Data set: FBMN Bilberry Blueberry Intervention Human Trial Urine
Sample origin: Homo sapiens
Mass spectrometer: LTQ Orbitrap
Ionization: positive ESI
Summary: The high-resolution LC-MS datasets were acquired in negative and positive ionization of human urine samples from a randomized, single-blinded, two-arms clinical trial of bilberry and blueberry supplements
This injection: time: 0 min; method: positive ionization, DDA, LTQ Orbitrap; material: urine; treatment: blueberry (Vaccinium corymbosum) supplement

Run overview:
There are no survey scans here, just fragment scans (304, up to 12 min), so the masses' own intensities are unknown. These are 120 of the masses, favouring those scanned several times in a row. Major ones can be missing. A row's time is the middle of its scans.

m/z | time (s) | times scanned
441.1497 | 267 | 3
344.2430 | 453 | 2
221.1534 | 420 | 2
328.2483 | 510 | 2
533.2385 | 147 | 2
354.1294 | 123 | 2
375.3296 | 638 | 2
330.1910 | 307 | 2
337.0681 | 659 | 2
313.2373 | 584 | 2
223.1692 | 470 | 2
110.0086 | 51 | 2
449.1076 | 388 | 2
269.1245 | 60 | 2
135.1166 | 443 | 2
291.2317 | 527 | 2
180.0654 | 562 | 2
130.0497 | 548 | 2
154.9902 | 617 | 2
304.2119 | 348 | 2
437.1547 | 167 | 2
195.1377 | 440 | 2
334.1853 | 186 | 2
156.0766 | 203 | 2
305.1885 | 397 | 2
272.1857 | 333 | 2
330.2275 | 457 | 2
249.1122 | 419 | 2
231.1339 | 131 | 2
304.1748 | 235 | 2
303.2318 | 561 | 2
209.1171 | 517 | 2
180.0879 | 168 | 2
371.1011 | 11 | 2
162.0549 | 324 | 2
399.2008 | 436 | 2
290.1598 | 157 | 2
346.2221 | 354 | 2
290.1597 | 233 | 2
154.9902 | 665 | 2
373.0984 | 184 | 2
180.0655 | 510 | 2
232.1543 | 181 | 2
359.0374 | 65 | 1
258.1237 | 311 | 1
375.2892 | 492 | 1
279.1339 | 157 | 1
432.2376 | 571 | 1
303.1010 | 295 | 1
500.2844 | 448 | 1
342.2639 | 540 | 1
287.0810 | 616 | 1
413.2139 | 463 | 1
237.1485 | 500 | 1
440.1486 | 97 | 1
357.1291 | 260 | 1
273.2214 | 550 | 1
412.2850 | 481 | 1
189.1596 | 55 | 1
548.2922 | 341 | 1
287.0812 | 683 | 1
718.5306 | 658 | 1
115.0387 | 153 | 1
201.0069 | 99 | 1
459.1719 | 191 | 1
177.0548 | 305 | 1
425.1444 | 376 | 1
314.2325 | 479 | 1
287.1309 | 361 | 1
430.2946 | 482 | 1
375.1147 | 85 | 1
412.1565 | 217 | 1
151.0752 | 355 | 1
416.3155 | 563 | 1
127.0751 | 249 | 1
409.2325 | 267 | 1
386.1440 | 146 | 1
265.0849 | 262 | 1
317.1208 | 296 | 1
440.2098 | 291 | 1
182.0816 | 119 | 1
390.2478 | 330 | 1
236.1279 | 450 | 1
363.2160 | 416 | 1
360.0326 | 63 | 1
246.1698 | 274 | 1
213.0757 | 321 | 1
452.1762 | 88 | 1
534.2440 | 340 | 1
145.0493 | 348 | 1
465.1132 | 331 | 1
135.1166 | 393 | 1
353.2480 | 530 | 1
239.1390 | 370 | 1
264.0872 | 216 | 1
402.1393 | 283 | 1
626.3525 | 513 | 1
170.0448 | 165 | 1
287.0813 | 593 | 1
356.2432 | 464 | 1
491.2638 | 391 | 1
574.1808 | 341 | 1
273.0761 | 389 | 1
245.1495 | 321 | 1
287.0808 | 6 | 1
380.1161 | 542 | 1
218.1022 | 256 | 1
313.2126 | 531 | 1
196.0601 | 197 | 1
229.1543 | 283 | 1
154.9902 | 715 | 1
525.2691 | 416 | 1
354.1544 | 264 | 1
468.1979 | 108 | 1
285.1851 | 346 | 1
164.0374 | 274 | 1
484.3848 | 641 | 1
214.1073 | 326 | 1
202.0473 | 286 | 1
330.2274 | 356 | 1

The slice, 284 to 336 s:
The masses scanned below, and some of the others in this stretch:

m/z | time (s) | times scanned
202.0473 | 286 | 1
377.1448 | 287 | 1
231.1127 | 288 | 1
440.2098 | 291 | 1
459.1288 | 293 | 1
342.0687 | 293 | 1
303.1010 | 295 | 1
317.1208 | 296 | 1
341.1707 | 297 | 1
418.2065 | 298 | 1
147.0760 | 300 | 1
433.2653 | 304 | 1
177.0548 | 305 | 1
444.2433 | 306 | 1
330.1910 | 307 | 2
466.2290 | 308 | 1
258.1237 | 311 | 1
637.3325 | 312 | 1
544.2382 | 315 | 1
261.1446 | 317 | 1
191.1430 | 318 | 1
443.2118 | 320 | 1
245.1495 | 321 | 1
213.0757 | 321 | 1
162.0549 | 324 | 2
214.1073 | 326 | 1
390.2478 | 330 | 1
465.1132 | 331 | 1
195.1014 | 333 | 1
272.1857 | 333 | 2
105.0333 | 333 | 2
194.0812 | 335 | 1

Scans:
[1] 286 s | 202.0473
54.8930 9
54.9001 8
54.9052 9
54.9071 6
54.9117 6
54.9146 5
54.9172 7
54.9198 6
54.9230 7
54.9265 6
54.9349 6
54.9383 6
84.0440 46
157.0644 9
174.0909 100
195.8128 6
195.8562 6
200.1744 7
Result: Ion formula C9H9NNaO3+; adduct and structure open. This ion alone may not settle the call. Much of the strong signal is not assigned to this ion.

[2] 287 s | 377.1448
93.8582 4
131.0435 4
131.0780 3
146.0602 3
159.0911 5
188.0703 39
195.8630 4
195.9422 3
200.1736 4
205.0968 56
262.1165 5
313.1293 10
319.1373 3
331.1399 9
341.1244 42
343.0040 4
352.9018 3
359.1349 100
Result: Likely formula C17H20N4O6 ([M+H]+, ion C17H21N4O6+).
Chance of each structure for C17H20N4O6 [M+H]+: NC(CC(=O)O)C(=O)NCC(=O)NC(Cc1c[nH]c2ccccc12)C(=O)O (0.48); NCC(=O)NC(CC(=O)O)C(=O)NC(Cc1c[nH]c2ccccc12)C(=O)O (0.04); not listed (0.48)

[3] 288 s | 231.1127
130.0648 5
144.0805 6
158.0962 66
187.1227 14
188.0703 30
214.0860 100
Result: Fragment formulas: 214.0860 C13H12NO2+, 188.0703 C11H10NO2+, 187.1227 C12H15N2+, 158.0962 C11H12N+. [M+H]+ of Tetrahydroharman-3-carboxylic acid (C13H14N2O2); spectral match. CC1NC(C(=O)O)Cc2c1[nH]c1ccccc21

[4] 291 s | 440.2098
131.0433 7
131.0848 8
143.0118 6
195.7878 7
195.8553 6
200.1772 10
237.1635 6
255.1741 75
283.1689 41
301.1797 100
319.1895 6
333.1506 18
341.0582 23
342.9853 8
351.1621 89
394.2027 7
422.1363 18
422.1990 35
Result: Tentative composition C22H34NO6S+.

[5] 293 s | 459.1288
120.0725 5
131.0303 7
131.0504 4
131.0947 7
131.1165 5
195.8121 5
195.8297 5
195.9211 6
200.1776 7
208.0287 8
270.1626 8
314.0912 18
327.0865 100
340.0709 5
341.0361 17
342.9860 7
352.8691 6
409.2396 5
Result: Likely formula C16H22N6O8S ([M+H]+, ion C16H23N6O8S+).
Chance of each structure for C16H22N6O8S [M+H]+: CSc1nc(NC(=O)NC(C(=O)O)C(C)O)c2ncn(C3OC(CO)C(O)C3O)c2n1 (0.38); CSc1nc(NC(=O)NC(C(=O)O)C(C)O)c2ncn(C3(O)COC(CO)C3O)c2n1 (0.04); CSc1nc(NC(=O)NC(C(=O)O)C(C)O)c2ncn(C3(CO)OCC(O)C3O)c2n1 (0.03); not listed (0.55)

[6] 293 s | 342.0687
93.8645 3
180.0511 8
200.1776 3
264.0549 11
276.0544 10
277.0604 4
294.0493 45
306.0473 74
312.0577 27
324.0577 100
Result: Candidate ion formulas, none certain: C15H15F2NO4P+, score 0.32. Neutral losses: H2O to 324.0577, CH2O to 312.0577, 2 H2O to 306.0473.

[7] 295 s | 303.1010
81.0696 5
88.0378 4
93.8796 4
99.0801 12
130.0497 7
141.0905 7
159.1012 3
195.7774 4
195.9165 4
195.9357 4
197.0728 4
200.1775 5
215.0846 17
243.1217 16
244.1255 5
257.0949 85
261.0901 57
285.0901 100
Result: Candidate ion formulas, none certain: C20H15O3+, score 0.63; C12H19N2O5S+, score 0.37. Neutral losses: H2O to 285.0901, C2H2O to 261.0901, CH2O2 to 257.0949.

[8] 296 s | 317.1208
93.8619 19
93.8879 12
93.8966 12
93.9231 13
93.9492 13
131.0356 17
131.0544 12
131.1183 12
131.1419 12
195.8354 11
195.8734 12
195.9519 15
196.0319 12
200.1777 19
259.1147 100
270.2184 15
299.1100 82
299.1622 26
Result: Candidate ion formulas, none certain: C12H22NaO8+, score 0.12. Neutral losses: H2O to 299.1100.

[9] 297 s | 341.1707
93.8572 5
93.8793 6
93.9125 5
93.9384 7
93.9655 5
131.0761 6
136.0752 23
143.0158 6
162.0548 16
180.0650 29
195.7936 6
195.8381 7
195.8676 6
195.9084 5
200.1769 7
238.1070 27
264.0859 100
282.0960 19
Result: Likely formula C16H24N2O6 ([M+H]+, ion C16H25N2O6+).

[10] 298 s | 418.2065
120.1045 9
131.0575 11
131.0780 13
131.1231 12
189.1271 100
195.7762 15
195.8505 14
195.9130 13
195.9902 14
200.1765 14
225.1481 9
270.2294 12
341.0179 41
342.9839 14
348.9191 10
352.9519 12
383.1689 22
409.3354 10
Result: Assigned product ions: 383.1689 C19H27O8+, 225.1481 C13H21O3+, 189.1271 C13H17O+. Tentative composition C19H32NO9+. Much of the strong signal is not assigned to this ion.

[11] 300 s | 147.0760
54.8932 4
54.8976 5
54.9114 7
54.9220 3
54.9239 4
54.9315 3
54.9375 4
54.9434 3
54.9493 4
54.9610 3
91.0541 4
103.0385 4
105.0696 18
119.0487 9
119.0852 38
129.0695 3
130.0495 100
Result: Likely Glutamine, NC(=O)CCC(N)C(=O)O (C5H10N2O3, [M+H]+).
Chance of each structure for C5H10N2O3 [M+H]+: Glutamine, NC(=O)CCC(N)C(=O)O (0.74); not listed (0.26)

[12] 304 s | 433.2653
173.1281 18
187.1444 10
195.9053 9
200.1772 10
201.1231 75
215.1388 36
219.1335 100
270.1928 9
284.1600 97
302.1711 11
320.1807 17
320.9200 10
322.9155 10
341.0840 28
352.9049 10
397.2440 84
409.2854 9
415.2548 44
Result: Assigned product ions: 415.2548 C19H35N4O6+, 397.2440 C19H33N4O5+, 284.1600 C13H22N3O4+, 219.1335 C9H19N2O4+, 215.1388 C10H19N2O3+, 201.1231 C9H17N2O3+. Likely formula C19H36N4O7 ([M+H]+, ion C19H37N4O7+). Likely class: Polypeptides.

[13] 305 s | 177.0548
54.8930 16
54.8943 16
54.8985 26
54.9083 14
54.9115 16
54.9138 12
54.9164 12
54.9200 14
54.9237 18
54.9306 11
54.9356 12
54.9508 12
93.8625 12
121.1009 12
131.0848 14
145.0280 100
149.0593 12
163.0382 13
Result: Tentative composition C10H9O3+. Much of the strong signal is not assigned to this ion.

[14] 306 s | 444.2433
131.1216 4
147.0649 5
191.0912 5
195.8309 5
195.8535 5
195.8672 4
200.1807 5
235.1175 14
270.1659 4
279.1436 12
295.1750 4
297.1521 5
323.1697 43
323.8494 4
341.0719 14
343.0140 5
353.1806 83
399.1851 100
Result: Candidate ion formulas, none certain: C18H38NO11+, score 0.55. Neutral losses: C2H7N to 399.1851, C3H9NO2 to 353.1806.

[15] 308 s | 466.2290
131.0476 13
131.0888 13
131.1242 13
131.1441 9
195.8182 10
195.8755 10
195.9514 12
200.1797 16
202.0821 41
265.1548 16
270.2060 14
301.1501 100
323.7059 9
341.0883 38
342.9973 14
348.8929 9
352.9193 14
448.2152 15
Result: Likely formula C21H31N5O7 ([M+H]+, ion C21H32N5O7+). This scan alone may not settle the call.

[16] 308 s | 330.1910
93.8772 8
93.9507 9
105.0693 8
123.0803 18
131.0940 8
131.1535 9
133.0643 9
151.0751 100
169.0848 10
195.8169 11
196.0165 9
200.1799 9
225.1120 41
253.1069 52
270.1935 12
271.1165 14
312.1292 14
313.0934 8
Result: Tentative composition C16H28NO6+.

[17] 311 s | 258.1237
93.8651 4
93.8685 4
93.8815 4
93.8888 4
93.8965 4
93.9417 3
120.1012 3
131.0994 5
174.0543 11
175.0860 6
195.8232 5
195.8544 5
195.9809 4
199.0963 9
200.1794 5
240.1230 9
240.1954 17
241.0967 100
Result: Assigned ions: 241.0967 C14H13N2O2+, 175.0860 C10H11N2O+, 174.0543 C10H8NO2+. Likely formula C14H15N3O2 ([M+H]+, ion C14H16N3O2+).

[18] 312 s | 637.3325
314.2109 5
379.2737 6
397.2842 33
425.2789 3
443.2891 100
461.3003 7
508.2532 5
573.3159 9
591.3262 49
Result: Formula only (level 4): C32H48N2O11, [M+H]+.

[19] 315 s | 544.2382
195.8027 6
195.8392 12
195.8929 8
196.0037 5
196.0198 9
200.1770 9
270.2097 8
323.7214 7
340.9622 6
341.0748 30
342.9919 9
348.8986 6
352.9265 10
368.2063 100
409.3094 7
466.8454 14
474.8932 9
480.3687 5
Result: Tentative composition C25H38NO12+.

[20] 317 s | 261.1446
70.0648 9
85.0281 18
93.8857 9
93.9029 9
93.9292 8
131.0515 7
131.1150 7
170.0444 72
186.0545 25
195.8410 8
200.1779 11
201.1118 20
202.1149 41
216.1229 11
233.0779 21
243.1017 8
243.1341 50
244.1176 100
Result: Ion formula C11H21N2O5+; adduct and structure open.

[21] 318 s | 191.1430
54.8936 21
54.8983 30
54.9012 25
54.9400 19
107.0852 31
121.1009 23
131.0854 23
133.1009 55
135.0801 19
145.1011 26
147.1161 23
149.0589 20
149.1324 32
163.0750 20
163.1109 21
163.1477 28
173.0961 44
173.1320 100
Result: Ion formula C13H19O+; adduct and structure open. Much of the strong signal is not assigned to this ion.

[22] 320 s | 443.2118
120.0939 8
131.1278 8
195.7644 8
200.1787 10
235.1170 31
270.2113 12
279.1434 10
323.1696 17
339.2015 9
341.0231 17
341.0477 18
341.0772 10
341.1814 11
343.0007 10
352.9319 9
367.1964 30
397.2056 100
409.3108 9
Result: Candidate ion formulas, none certain: C18H35O12+, score 0.67. The first would be C18H34O12 as [M+H]+. Neutral losses: CH2O2 to 397.2056.

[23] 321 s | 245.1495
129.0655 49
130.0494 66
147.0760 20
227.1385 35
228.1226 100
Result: Fragments: 228.1226 C11H18NO4+, 130.0494 C5H8NO3+, 129.0655 C5H9N2O2+. Likely formula C11H20N2O4 ([M+H]+, ion C11H21N2O4+). Likely class: Carboxylic acids and derivatives.
Chance of each structure for C11H20N2O4 [M+H]+: isocaproylglutamine, CC(C)CCC(=O)NC(CCC(N)=O)C(=O)O (0.08); hexanoylglutamine, CCCCCC(=O)NC(CCC(N)=O)C(=O)O (0.07); not listed (0.85)

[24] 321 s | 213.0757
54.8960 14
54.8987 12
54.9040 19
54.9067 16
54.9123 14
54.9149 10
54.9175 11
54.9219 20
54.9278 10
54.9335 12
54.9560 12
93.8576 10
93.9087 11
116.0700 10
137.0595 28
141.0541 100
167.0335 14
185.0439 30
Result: Peaks explained: 185.0439 C8H9O5+, 141.0541 C7H9O3+. Likely formula C10H12O5 ([M+H]+, ion C10H13O5+). Much of the strong signal is not assigned to this ion.

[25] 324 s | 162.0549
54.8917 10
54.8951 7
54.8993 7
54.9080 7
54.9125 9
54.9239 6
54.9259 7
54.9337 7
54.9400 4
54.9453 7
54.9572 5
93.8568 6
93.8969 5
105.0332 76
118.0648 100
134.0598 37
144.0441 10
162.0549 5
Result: Likely formula C9H7NO2 ([M+H]+, ion C9H8NO2+).

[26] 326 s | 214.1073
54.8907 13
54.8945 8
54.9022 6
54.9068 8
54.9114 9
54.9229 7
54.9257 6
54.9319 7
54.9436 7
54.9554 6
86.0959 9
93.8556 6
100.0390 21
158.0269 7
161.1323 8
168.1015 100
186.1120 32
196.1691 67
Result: Likely formula C10H15NO4 ([M+H]+, ion C10H16NO4+).
Chance of each structure for C10H15NO4 [M+H]+: kainic acid, C=C(C)C1CNC(C(=O)O)C1CC(=O)O (0.19); not listed (0.81)

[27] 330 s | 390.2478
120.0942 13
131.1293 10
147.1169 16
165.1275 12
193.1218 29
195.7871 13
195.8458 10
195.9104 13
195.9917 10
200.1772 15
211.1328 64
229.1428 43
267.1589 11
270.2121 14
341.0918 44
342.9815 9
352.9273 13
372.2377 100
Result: Likely formula C19H35NO7 ([M+H]+, ion C19H36NO7+).

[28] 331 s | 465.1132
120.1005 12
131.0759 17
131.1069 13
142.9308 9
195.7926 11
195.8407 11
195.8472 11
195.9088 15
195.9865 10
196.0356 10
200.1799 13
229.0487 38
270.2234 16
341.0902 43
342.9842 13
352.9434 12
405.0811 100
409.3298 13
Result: Not annotated.

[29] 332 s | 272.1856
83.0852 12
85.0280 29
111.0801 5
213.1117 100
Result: Peaks explained: 213.1117 C11H17O4+, 85.0280 C4H5O2+, 83.0852 C6H11+. Ion formula C14H26NO4+; adduct and structure open. Likely class: Fatty Acyls.

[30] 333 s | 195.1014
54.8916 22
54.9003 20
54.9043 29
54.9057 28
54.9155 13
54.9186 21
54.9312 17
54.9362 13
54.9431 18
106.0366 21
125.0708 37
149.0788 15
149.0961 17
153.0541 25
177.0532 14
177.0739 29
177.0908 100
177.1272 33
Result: Ion formula C11H15O3+; adduct and structure open. Much of the strong signal is not assigned to this ion.

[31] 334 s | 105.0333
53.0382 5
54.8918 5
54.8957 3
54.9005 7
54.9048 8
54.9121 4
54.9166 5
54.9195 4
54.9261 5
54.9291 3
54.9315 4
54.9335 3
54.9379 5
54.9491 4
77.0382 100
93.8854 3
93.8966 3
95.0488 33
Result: Tentative composition C7H5O+.

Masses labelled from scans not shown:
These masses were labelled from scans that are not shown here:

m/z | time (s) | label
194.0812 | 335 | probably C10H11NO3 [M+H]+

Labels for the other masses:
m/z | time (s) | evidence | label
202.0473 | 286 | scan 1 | probably C9H9NNaO3+ (the spectrum may be mixed)
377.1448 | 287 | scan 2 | probably C17H20N4O6 [M+H]+
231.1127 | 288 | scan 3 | putatively Tetrahydroharman-3-carboxylic acid, C13H14N2O2 [M+H]+
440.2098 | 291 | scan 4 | tentatively C22H34NO6S+
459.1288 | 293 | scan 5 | probably C16H22N6O8S [M+H]+
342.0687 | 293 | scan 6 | unlabelled
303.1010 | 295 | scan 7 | unlabelled
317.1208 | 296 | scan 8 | unlabelled
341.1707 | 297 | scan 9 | probably C16H24N2O6 [M+H]+
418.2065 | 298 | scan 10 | tentatively C19H32NO9+ (the spectrum may be mixed)
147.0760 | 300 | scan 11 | likely Glutamine, C5H10N2O3 [M+H]+
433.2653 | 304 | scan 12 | probably C19H36N4O7 [M+H]+
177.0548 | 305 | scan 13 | tentatively C10H9O3+ (the spectrum may be mixed)
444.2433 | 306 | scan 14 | unlabelled
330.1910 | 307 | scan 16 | tentatively C16H28NO6+
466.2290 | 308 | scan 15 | probably C21H31N5O7 [M+H]+
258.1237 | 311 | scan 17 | probably C14H15N3O2 [M+H]+
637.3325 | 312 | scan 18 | probably C32H48N2O11 [M+H]+
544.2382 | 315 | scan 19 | tentatively C25H38NO12+
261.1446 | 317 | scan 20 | C11H21N2O5+
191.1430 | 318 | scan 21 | probably C13H19O+ (the spectrum may be mixed)
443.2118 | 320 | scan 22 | unlabelled
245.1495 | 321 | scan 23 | probably C11H20N2O4 [M+H]+
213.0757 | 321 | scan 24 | probably C10H12O5 [M+H]+ (the spectrum may be mixed)
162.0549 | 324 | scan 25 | probably C9H7NO2 [M+H]+
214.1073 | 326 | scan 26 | probably C10H15NO4 [M+H]+
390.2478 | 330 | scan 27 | probably C19H35NO7 [M+H]+
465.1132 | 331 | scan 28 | unlabelled
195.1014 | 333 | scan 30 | probably C11H15O3+ (the spectrum may be mixed)
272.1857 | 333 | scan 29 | C14H26NO4+
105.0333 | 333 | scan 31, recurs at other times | tentatively C7H5O+ (perhaps background, or a peak's tail)